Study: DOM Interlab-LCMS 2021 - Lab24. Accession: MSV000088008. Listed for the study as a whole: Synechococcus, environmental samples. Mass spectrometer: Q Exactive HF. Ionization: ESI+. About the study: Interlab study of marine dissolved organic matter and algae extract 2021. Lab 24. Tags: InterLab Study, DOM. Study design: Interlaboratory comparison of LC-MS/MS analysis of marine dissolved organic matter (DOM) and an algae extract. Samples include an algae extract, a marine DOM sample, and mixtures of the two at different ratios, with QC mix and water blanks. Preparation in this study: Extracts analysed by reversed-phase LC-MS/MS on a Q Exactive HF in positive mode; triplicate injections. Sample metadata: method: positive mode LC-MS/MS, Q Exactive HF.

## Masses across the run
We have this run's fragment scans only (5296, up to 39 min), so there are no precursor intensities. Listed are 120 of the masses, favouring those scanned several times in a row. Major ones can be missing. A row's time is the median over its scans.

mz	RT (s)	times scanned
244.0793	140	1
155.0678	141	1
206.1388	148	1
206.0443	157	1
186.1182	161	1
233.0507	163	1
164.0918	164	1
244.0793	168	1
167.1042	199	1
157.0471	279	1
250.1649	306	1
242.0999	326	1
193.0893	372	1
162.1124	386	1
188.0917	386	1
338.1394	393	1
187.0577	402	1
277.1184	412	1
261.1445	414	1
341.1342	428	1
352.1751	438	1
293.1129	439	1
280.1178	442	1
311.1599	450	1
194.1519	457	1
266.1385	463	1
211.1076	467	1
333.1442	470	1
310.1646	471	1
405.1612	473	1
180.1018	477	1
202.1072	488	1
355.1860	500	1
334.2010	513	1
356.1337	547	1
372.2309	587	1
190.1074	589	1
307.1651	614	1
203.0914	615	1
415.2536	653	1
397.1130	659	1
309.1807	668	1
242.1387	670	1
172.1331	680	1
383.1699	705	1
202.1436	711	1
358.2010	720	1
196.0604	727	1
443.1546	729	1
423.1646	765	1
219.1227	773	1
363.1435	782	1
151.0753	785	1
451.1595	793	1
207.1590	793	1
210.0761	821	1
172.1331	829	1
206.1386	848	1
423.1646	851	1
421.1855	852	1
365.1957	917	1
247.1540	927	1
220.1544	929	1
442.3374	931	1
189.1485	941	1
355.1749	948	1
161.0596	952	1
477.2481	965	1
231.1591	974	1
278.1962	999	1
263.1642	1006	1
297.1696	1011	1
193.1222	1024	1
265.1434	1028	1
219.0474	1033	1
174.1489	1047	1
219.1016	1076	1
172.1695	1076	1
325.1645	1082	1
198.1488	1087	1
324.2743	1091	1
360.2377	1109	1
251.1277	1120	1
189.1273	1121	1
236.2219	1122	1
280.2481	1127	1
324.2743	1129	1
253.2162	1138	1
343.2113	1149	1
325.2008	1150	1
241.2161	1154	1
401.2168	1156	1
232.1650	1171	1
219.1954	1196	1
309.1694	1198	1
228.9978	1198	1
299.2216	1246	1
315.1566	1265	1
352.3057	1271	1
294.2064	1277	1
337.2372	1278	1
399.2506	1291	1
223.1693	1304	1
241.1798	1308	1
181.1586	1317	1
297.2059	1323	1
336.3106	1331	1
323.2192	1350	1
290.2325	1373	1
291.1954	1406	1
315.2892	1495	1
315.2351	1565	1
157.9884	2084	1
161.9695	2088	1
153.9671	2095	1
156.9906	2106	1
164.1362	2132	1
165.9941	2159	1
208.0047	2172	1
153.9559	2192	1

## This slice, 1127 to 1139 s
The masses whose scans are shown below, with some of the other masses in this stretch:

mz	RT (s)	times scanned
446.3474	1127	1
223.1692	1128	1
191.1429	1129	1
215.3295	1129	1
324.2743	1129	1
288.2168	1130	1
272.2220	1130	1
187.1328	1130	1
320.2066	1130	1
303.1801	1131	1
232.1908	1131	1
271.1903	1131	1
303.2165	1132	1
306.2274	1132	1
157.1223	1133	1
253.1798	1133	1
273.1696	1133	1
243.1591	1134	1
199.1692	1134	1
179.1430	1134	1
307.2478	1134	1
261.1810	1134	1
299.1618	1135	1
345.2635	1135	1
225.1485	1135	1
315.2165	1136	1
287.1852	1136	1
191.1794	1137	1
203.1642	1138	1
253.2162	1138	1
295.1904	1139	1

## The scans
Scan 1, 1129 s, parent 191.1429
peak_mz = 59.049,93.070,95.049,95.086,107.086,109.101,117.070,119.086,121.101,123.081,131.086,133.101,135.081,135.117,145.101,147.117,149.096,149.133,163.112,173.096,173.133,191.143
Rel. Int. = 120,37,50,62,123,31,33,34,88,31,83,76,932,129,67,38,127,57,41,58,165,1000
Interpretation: The ion is C13H19O+. Estimated probability 1.00.
Assigned peaks: 191.143 = precursor | 173.133 = C13H17+ (H2O lost) | 163.112 = C11H15O+ (C2H4 lost) | 149.133 = C11H17+ (C2H2O lost) | 149.096 = C10H13O+ (C3H6 lost) | 147.117 = C11H15+ (C2H4O lost) | 145.101 = C11H13+ (C2H6O lost) | 135.117 = C10H15+ (C3H4O lost) | 135.081 = C9H11O+ (C4H8 lost) | 133.101 = C10H13+ (C3H6O lost) | 131.086 = C10H11+ (C3H8O lost) | 121.101 = C9H13+ (C4H6O lost) | 107.086 = C8H11+ (C5H8O lost) | 95.086 = C7H11+ (C6H8O lost) | 95.049 = C6H7O+ (C7H12 lost) | 59.049 = C3H7O+

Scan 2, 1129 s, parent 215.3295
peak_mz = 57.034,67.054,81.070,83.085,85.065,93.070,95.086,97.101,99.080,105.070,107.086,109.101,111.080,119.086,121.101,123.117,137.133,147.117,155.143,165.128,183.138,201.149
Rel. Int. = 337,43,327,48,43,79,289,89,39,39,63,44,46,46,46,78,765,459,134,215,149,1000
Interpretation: No formula scored well. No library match.

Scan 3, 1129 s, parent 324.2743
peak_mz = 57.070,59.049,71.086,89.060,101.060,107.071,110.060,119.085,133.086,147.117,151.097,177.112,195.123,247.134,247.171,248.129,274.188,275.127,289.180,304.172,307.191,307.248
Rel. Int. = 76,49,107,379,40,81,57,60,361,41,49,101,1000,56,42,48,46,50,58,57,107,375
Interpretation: Ion C16H38NO5+, likely [M+NH4]+ of C16H34O5; structure open. Estimated probability 0.98.
Assigned peaks: 307.248 = C16H35O5+ (NH3 lost) | 195.123 = C8H19O5+ | 177.112 = C8H17O4+ | 151.097 = C6H15O4+ | 147.117 = C11H15+ | 133.086 = C6H13O3+ | 119.085 = C9H11+ | 107.071 = C4H11O3+ | 101.060 = C5H9O2+ | 89.060 = C4H9O2+ | 71.086 = C5H11+ | 59.049 = C3H7O+ | 57.070 = C4H9+
Ranked candidates for C16H34O5 [M+NH4]+: CCCCCCCCOCCOCCOCCOCCO, p=0.39 | none of these, p=0.61

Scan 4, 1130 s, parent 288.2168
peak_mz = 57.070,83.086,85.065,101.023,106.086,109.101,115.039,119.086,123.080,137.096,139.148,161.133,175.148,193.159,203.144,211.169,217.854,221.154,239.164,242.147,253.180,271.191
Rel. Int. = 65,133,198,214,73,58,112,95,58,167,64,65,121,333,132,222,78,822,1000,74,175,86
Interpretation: The ion is C15H30NO4+. Estimated probability 1.00.
Assigned peaks: 271.191 = C15H27O4+ (NH3 lost) | 253.180 = C15H25O3+ (H2O + NH3 lost) | 239.164 = C14H23O3+ | 221.154 = C14H21O2+ | 211.169 = C13H23O2+ (C2H7NO2 lost) | 203.144 = C14H19O+ | 193.159 = C13H21O+ | 175.148 = C13H19+ | 161.133 = C12H17+ | 139.148 = C10H19+ | 137.096 = C9H13O+ | 123.080 = C8H11O+ | 119.086 = C9H11+ | 115.039 = C5H7O3+ | 109.101 = C8H13+ | 101.023 = C4H5O3+ | 85.065 = C5H9O+ | 83.086 = C6H11+ | 57.070 = C4H9+

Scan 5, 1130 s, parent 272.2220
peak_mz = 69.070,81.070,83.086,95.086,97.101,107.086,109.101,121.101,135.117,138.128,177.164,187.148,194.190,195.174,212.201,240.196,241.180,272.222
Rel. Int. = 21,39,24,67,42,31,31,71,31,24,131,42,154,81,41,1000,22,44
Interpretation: The ion is C15H30NO3+. Estimated probability 1.00.
Assigned peaks: 272.222 = precursor | 240.196 = C14H26NO2+ (CH4O lost) | 212.201 = C13H26NO+ (C2H4O2 lost) | 195.174 = C13H23O+ (C2H7NO2 lost) | 194.190 = C13H24N+ (C2H6O3 lost) | 187.148 = C14H19+ | 177.164 = C13H21+ | 121.101 = C9H13+ | 97.101 = C7H13+ | 95.086 = C7H11+

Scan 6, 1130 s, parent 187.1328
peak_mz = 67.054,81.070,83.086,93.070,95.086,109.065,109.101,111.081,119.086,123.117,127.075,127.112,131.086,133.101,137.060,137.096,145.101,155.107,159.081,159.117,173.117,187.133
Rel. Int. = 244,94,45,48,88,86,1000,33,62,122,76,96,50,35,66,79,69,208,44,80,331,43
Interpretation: The ion is C10H19O3+. Estimated probability 1.00.
Assigned peaks: 187.133 = precursor | 173.117 = C9H17O3+ (CH2 lost) | 155.107 = C9H15O2+ (CH4O lost) | 137.096 = C9H13O+ | 127.112 = C8H15O+ (C2H4O2 lost) | 127.075 = C7H11O2+ (C3H8O lost) | 123.117 = C9H15+ (CH2O2 + H2O lost) | 119.086 = C9H11+ | 109.101 = C8H13+ (C2H6O3 lost) | 109.065 = C7H9O+ | 95.086 = C7H11+ (C3H8O3 lost) | 93.070 = C7H9+ | 83.086 = C6H11+ | 81.070 = C6H9+ | 67.054 = C5H7+

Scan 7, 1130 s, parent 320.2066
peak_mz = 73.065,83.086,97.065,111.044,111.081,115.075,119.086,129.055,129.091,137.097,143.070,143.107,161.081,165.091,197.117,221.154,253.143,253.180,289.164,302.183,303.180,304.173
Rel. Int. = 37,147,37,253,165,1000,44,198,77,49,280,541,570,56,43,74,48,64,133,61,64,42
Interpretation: The ion is C15H30NO6+. Estimated probability 1.00.
Assigned peaks: 303.180 = C15H27O6+ (NH3 lost) | 289.164 = C14H25O6+ (CH5N lost) | 253.143 = C14H21O4+ | 221.154 = C14H21O2+ | 165.091 = C10H13O2+ | 161.081 = C7H13O4+ | 143.107 = C8H15O2+ | 143.070 = C7H11O3+ | 137.097 = C9H13O+ | 129.091 = C7H13O2+ | 129.055 = C6H9O3+ | 119.086 = C9H11+ | 115.075 = C6H11O2+ | 111.081 = C7H11O+ | 111.044 = C6H7O2+ | 83.086 = C6H11+

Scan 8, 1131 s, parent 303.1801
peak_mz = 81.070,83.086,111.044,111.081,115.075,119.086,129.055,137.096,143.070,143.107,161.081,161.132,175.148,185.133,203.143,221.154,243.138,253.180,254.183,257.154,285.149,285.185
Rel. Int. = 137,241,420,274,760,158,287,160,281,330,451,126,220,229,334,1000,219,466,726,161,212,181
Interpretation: The ion is C15H27O6+. Estimated probability 0.99.
Assigned peaks: 221.154 = C14H21O2+ | 203.143 = C14H19O+ | 185.133 = C14H17+ | 175.148 = C13H19+ | 161.132 = C12H17+ | 161.081 = C7H13O4+ | 143.107 = C8H15O2+ | 143.070 = C7H11O3+ | 137.096 = C9H13O+ | 129.055 = C6H9O3+ | 119.086 = C9H11+ | 115.075 = C6H11O2+ | 111.081 = C7H11O+ | 111.044 = C6H7O2+ | 83.086 = C6H11+ | 81.070 = C6H9+

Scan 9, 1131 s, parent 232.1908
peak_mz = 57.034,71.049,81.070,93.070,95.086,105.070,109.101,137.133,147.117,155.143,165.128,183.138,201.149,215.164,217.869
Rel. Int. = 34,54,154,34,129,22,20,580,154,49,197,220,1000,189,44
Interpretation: The ion is C12H26NO3+. Estimated probability 1.00. Likely class: Fatty Acyls.
Assigned peaks: 215.164 = C12H23O3+ (NH3 lost) | 201.149 = C11H21O3+ (CH5N lost) | 183.138 = C11H19O2+ | 165.128 = C11H17O+ | 155.143 = C10H19O+ (C2H7NO2 lost) | 147.117 = C11H15+ | 137.133 = C10H17+ | 95.086 = C7H11+ | 81.070 = C6H9+ | 71.049 = C4H7O+

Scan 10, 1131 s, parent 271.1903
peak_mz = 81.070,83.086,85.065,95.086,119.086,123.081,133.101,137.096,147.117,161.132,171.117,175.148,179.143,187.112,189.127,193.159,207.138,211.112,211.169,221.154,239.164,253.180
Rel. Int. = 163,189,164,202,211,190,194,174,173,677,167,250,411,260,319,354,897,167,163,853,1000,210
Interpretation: Ion C15H27O4+, likely [M+H]+ of C15H26O4; structure open. Estimated probability 0.90.
Assigned peaks: 253.180 = C15H25O3+ (H2O lost) | 239.164 = C14H23O3+ (CH4O lost) | 221.154 = C14H21O2+ | 211.169 = C13H23O2+ (C2H4O2 lost) | 207.138 = C13H19O2+ | 193.159 = C13H21O+ (C2H6O3 lost) | 189.127 = C13H17O+ | 187.112 = C13H15O+ | 179.143 = C12H19O+ (C3H8O3 lost) | 175.148 = C13H19+ | 171.117 = C13H15+ | 161.132 = C12H17+ | 147.117 = C11H15+ | 137.096 = C9H13O+ | 133.101 = C10H13+ | 123.081 = C8H11O+ | 119.086 = C9H11+ | 95.086 = C7H11+ | 85.065 = C5H9O+ | 83.086 = C6H11+ | 81.070 = C6H9+

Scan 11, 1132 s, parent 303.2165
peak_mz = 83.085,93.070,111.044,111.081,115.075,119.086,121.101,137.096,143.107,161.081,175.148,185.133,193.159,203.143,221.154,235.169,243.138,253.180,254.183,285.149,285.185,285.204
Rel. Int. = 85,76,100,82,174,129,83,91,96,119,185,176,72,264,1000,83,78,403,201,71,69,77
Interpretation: Ion C16H31O5+, likely [M+H]+ of C16H30O5; structure open. Estimated probability 0.95.
Assigned peaks: 253.180 = C15H25O3+ | 235.169 = C15H23O2+ | 221.154 = C14H21O2+ | 203.143 = C14H19O+ | 193.159 = C13H21O+ | 185.133 = C14H17+ | 175.148 = C13H19+ | 161.081 = C7H13O4+ | 143.107 = C8H15O2+ | 137.096 = C9H13O+ | 121.101 = C9H13+ | 119.086 = C9H11+ | 115.075 = C6H11O2+ | 111.081 = C7H11O+ | 111.044 = C6H7O2+ | 93.070 = C7H9+ | 83.085 = C6H11+

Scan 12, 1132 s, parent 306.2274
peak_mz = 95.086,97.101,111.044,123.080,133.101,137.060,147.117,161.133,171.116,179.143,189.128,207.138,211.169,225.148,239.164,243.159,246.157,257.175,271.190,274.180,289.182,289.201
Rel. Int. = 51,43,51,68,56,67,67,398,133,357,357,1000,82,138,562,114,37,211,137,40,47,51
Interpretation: Ion C15H32NO5+, likely [M+NH4]+ of C15H28O5; structure open. Estimated probability 0.99.
Assigned peaks: 289.201 = C15H29O5+ (NH3 lost) | 271.190 = C15H27O4+ (H2O + NH3 lost) | 257.175 = C14H25O4+ | 243.159 = C13H23O4+ | 239.164 = C14H23O3+ | 225.148 = C13H21O3+ | 211.169 = C13H23O2+ | 207.138 = C13H19O2+ | 189.128 = C13H17O+ | 179.143 = C12H19O+ | 161.133 = C12H17+ | 147.117 = C11H15+ | 137.060 = C8H9O2+ | 133.101 = C10H13+ | 123.080 = C8H11O+ | 111.044 = C6H7O2+ | 97.101 = C7H13+ | 95.086 = C7H11+

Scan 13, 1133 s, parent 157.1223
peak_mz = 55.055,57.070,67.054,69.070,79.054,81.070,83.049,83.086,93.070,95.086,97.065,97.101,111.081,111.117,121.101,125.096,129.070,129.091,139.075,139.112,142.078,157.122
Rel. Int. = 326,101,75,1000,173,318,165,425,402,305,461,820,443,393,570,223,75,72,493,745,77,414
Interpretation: Ion C9H17O2+, likely [M+H]+ of C9H16O2; structure open. Estimated probability 0.94.
Assigned peaks: 157.122 = precursor | 139.112 = C9H15O+ (H2O lost) | 129.091 = C7H13O2+ (C2H4 lost) | 125.096 = C8H13O+ (CH4O lost) | 121.101 = C9H13+ (2 H2O lost) | 111.117 = C8H15+ (CH2O2 lost) | 111.081 = C7H11O+ (C2H6O lost) | 97.101 = C7H13+ (C2H4O2 lost) | 97.065 = C6H9O+ (C3H8O lost) | 95.086 = C7H11+ (C2H6O2 lost) | 93.070 = C7H9+ | 83.086 = C6H11+ (C3H6O2 lost) | 83.049 = C5H7O+ (C4H10O lost) | 81.070 = C6H9+ (C3H8O2 lost) | 79.054 = C6H7+ | 69.070 = C5H9+ (C4H8O2 lost) | 67.054 = C5H7+ (C4H10O2 lost) | 57.070 = C4H9+ | 55.055 = C4H7+
Ranked candidates for C9H16O2 [M+H]+: Hept-trans-2-en-1-yl acetate, CCCCC=CCOC(C)=O, p=0.03 | hex-2-en-1-yl propanoate, CCCC=CCOC(=O)CC, p=0.03 | Delta-nonalactone, CCCCC1CCCC(=O)O1, p=0.03 | Allyl hexanoate, C=CCOC(=O)CCCCC, p=0.03 | none of these, p=0.88

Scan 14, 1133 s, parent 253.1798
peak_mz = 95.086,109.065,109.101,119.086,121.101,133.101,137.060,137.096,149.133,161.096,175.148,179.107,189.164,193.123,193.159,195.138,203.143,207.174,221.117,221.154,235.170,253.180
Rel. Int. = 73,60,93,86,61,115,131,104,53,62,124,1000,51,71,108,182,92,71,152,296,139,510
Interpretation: The ion is C15H25O3+. May be an in-source fragment. Estimated probability 1.00.
Assigned peaks: 253.180 = precursor | 235.170 = C15H23O2+ (H2O lost) | 221.154 = C14H21O2+ (CH4O lost) | 207.174 = C14H23O+ (CH2O2 lost) | 203.143 = C14H19O+ | 195.138 = C12H19O2+ (C3H6O lost) | 193.159 = C13H21O+ (C2H4O2 lost) | 193.123 = C12H17O2+ (C3H8O lost) | 189.164 = C14H21+ (CH2O2 + H2O lost) | 179.107 = C11H15O2+ (C4H10O lost) | 175.148 = C13H19+ (C2H6O3 lost) | 149.133 = C11H17+ | 137.096 = C9H13O+ | 137.060 = C8H9O2+ | 133.101 = C10H13+ | 121.101 = C9H13+ | 119.086 = C9H11+ | 109.101 = C8H13+ | 109.065 = C7H9O+ | 95.086 = C7H11+

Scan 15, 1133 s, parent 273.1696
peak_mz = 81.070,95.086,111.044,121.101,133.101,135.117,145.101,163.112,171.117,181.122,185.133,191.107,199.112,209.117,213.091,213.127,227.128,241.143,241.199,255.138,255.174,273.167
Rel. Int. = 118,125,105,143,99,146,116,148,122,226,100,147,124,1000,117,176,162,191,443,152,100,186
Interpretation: Ion C14H25O5+, likely [M+H]+ of C14H24O5; structure open. Estimated probability 0.97.
Assigned peaks: 273.167 = precursor | 241.143 = C13H21O4+ (CH4O lost) | 227.128 = C12H19O4+ (C2H6O lost) | 209.117 = C12H17O3+ | 191.107 = C12H15O2+ | 181.122 = C11H17O2+ (C3H8O3 lost) | 171.117 = C13H15+ | 163.112 = C11H15O+ | 145.101 = C11H13+ | 135.117 = C10H15+ | 133.101 = C10H13+ | 121.101 = C9H13+ | 111.044 = C6H7O2+ | 95.086 = C7H11+ | 81.070 = C6H9+

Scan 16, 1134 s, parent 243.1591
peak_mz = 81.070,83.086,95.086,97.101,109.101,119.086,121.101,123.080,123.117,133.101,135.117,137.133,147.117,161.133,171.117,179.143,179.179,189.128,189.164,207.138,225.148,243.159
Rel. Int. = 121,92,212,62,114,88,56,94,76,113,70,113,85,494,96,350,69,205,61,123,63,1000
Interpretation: The ion is C13H23O4+. Estimated probability 1.00.
Assigned peaks: 243.159 = precursor | 225.148 = C13H21O3+ (H2O lost) | 207.138 = C13H19O2+ (2 H2O lost) | 189.128 = C13H17O+ (3 H2O lost) | 179.143 = C12H19O+ (CH2O2 + H2O lost) | 171.117 = C13H15+ | 161.133 = C12H17+ | 147.117 = C11H15+ | 137.133 = C10H17+ | 135.117 = C10H15+ | 133.101 = C10H13+ | 123.117 = C9H15+ | 123.080 = C8H11O+ | 121.101 = C9H13+ | 119.086 = C9H11+ | 109.101 = C8H13+ | 97.101 = C7H13+ | 95.086 = C7H11+ | 83.086 = C6H11+ | 81.070 = C6H9+

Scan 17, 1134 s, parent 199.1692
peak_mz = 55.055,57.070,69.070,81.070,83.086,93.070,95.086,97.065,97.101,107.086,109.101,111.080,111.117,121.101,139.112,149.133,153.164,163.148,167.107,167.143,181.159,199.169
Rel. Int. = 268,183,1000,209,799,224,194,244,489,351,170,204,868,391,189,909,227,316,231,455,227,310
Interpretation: The ion is C12H23O2+. Estimated probability 1.00.
Assigned peaks: 199.169 = precursor | 181.159 = C12H21O+ (H2O lost) | 167.143 = C11H19O+ (CH4O lost) | 163.148 = C12H19+ (2 H2O lost) | 153.164 = C11H21+ (CH2O2 lost) | 149.133 = C11H17+ | 139.112 = C9H15O+ (C3H8O lost) | 121.101 = C9H13+ | 111.117 = C8H15+ (C4H8O2 lost) | 111.080 = C7H11O+ (C5H12O lost) | 109.101 = C8H13+ (C4H10O2 lost) | 107.086 = C8H11+ | 97.101 = C7H13+ | 97.065 = C6H9O+ | 95.086 = C7H11+ | 93.070 = C7H9+ | 83.086 = C6H11+ | 81.070 = C6H9+ | 69.070 = C5H9+ | 57.070 = C4H9+ | 55.055 = C4H7+

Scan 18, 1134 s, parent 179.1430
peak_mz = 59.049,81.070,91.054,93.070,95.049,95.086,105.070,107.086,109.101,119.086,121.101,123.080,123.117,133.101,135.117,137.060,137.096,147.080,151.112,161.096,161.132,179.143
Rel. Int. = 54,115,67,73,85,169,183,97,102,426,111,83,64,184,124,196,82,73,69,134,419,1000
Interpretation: The ion is C12H19O+. Estimated probability 1.00.
Assigned peaks: 179.143 = precursor | 161.132 = C12H17+ (H2O lost) | 151.112 = C10H15O+ (C2H4 lost) | 137.096 = C9H13O+ (C3H6 lost) | 135.117 = C10H15+ (C2H4O lost) | 133.101 = C10H13+ (C2H6O lost) | 123.117 = C9H15+ (C3H4O lost) | 123.080 = C8H11O+ (C4H8 lost) | 121.101 = C9H13+ (C3H6O lost) | 119.086 = C9H11+ (C3H8O lost) | 109.101 = C8H13+ (C4H6O lost) | 107.086 = C8H11+ (C4H8O lost) | 105.070 = C8H9+ (C4H10O lost) | 95.086 = C7H11+ (C5H8O lost) | 95.049 = C6H7O+ (C6H12 lost) | 93.070 = C7H9+ (C5H10O lost) | 91.054 = C7H7+ (C5H12O lost) | 81.070 = C6H9+ (C6H10O lost) | 59.049 = C3H7O+

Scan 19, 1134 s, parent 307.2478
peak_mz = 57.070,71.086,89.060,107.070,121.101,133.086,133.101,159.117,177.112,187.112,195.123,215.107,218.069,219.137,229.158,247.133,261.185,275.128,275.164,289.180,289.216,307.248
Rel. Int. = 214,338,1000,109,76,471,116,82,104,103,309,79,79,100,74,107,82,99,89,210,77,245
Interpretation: Elutes with scan 3, and together they fit one molecule, C16H34O5, as [M+NH4]+ there and [M+H]+ here. That would make the ion C16H35O5+.
Assigned peaks: 307.248 = precursor | 195.123 = C8H19O5+ | 177.112 = C8H17O4+ | 159.117 = C12H15+ | 133.101 = C10H13+ | 133.086 = C6H13O3+ | 121.101 = C9H13+ | 107.070 = C4H11O3+ | 89.060 = C4H9O2+ | 71.086 = C5H11+ | 57.070 = C4H9+
Ranked candidates for C16H34O5 [M+H]+: CCCCCCCCOCCOCCOCCOCCO, p=0.18 | none of these, p=0.82

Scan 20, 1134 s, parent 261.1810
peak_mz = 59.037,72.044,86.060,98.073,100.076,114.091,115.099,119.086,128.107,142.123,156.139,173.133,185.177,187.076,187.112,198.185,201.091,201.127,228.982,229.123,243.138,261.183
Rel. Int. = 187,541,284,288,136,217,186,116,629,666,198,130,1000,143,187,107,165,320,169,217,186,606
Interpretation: Ion C12H25N2O4+, likely [M+H]+ of C12H24N2O4; structure open. Estimated probability 0.96.
Assigned peaks: 261.183 = precursor | 156.139 = C9H18NO+ | 142.123 = C8H16NO+ | 128.107 = C7H14NO+ | 119.086 = C9H11+ | 114.091 = C6H12NO+ | 100.076 = C5H10NO+ | 86.060 = C4H8NO+ | 72.044 = C3H6NO+

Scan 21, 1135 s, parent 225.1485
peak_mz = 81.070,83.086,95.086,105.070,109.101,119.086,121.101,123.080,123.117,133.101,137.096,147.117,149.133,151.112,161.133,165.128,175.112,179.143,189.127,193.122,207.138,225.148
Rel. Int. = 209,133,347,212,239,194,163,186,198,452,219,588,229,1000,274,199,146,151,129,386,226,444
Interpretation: Ion C13H21O3+, likely [M+H]+ of C13H20O3; structure open. Estimated probability 0.97.
Assigned peaks: 225.148 = precursor | 207.138 = C13H19O2+ (H2O lost) | 193.122 = C12H17O2+ (CH4O lost) | 189.127 = C13H17O+ (2 H2O lost) | 179.143 = C12H19O+ (CH2O2 lost) | 175.112 = C12H15O+ | 165.128 = C11H17O+ (C2H4O2 lost) | 161.133 = C12H17+ (CH2O2 + H2O lost) | 151.112 = C10H15O+ (C3H6O2 lost) | 149.133 = C11H17+ (C2H4O3 lost) | 147.117 = C11H15+ (C2H6O3 lost) | 137.096 = C9H13O+ (C4H8O2 lost) | 133.101 = C10H13+ (C3H8O3 lost) | 123.117 = C9H15+ | 123.080 = C8H11O+ | 121.101 = C9H13+ | 119.086 = C9H11+ | 109.101 = C8H13+ | 105.070 = C8H9+ | 95.086 = C7H11+ | 83.086 = C6H11+ | 81.070 = C6H9+

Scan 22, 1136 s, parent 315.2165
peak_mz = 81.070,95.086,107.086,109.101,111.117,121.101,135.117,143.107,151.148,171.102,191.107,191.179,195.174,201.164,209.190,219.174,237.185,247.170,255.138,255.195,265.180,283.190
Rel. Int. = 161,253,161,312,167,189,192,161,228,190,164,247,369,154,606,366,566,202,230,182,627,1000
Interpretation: Ion C17H31O5+, likely [M+H]+ of C17H30O5; structure open. Estimated probability 0.95.
Assigned peaks: 283.190 = C16H27O4+ (CH4O lost) | 265.180 = C16H25O3+ | 255.195 = C15H27O3+ (C2H4O2 lost) | 247.170 = C16H23O2+ | 237.185 = C15H25O2+ (C2H6O3 lost) | 219.174 = C15H23O+ | 209.190 = C14H25O+ | 201.164 = C15H21+ | 195.174 = C13H23O+ | 191.179 = C14H23+ | 171.102 = C9H15O3+ | 151.148 = C11H19+ | 143.107 = C8H15O2+ | 135.117 = C10H15+ | 121.101 = C9H13+ | 111.117 = C8H15+ | 109.101 = C8H13+ | 107.086 = C8H11+ | 95.086 = C7H11+ | 81.070 = C6H9+

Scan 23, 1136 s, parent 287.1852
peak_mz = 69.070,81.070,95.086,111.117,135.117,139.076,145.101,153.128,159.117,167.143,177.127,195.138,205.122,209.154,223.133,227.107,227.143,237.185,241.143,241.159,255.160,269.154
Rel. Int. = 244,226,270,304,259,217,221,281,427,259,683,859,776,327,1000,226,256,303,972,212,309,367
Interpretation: Ion C15H27O5+, likely [M+H]+ of C15H26O5; structure open. Estimated probability 0.98.
Assigned peaks: 255.160 = C14H23O4+ (CH4O lost) | 241.143 = C13H21O4+ (C2H6O lost) | 223.133 = C13H19O3+ | 209.154 = C13H21O2+ (C2H6O3 lost) | 205.122 = C13H17O2+ | 195.138 = C12H19O2+ (C3H8O3 lost) | 177.127 = C12H17O+ | 167.143 = C11H19O+ | 159.117 = C12H15+ | 153.128 = C10H17O+ | 145.101 = C11H13+ | 139.076 = C8H11O2+ | 135.117 = C10H15+ | 111.117 = C8H15+ | 95.086 = C7H11+ | 81.070 = C6H9+ | 69.070 = C5H9+

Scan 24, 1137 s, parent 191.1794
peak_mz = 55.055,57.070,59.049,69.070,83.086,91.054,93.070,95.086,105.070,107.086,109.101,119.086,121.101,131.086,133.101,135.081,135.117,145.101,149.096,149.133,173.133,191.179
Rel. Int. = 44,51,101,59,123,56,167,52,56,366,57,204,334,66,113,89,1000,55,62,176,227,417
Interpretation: The ion is C14H23+. Estimated probability 1.00.
Assigned peaks: 191.179 = precursor | 149.133 = C11H17+ (C3H6 lost) | 135.117 = C10H15+ (C4H8 lost) | 133.101 = C10H13+ (C4H10 lost) | 121.101 = C9H13+ (C5H10 lost) | 119.086 = C9H11+ (C5H12 lost) | 109.101 = C8H13+ (C6H10 lost) | 107.086 = C8H11+ (C6H12 lost) | 105.070 = C8H9+ (C6H14 lost) | 95.086 = C7H11+ (C7H12 lost) | 93.070 = C7H9+ (C7H14 lost) | 91.054 = C7H7+ | 83.086 = C6H11+ | 69.070 = C5H9+ | 57.070 = C4H9+ | 55.055 = C4H7+

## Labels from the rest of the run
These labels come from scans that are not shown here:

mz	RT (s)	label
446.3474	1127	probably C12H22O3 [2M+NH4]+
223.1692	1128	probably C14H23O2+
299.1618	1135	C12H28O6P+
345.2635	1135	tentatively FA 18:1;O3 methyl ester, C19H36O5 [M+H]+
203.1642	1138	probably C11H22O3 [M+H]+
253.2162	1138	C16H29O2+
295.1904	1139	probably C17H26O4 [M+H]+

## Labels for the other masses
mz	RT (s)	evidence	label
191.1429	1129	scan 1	C13H19O+
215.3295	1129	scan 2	unlabelled
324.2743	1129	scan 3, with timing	probably [M+NH4]+ of the molecule that gives 307.2478 (C16H34O5)
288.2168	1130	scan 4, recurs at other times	C15H30NO4+ (perhaps background, or a peak's tail)
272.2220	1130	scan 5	C15H30NO3+
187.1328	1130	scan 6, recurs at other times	C10H19O3+ (perhaps background, or a peak's tail)
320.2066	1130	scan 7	C15H30NO6+
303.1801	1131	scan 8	C15H27O6+
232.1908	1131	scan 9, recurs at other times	C12H26NO3+ (perhaps background, or a peak's tail)
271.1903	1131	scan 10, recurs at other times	probably C15H26O4 [M+H]+ (perhaps background, or a peak's tail)
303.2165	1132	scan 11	probably C16H30O5 [M+H]+
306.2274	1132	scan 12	probably C15H28O5 [M+NH4]+
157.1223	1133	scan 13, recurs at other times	probably C9H16O2 [M+H]+ (perhaps background, or a peak's tail)
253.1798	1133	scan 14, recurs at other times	C15H25O3+ (perhaps background, or a peak's tail)
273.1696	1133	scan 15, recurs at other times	probably C14H24O5 [M+H]+ (perhaps background, or a peak's tail)
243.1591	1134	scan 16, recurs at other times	C13H23O4+ (perhaps background, or a peak's tail)
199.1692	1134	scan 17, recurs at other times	C12H23O2+ (perhaps background, or a peak's tail)
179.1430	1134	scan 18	C12H19O+
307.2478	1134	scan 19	probably C16H34O5 [M+H]+
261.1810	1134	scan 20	probably C12H24N2O4 [M+H]+
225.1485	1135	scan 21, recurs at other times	probably C13H20O3 [M+H]+ (perhaps background, or a peak's tail)
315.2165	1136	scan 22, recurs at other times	probably C17H30O5 [M+H]+ (perhaps background, or a peak's tail)
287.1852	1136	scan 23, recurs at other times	probably C15H26O5 [M+H]+ (perhaps background, or a peak's tail)
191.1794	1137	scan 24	C14H23+

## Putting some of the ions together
- At 1134 s, 2 masses probably come from one molecule, C16H34O5: 307.2478 [M+H]+ and 324.2743 [M+NH4]+.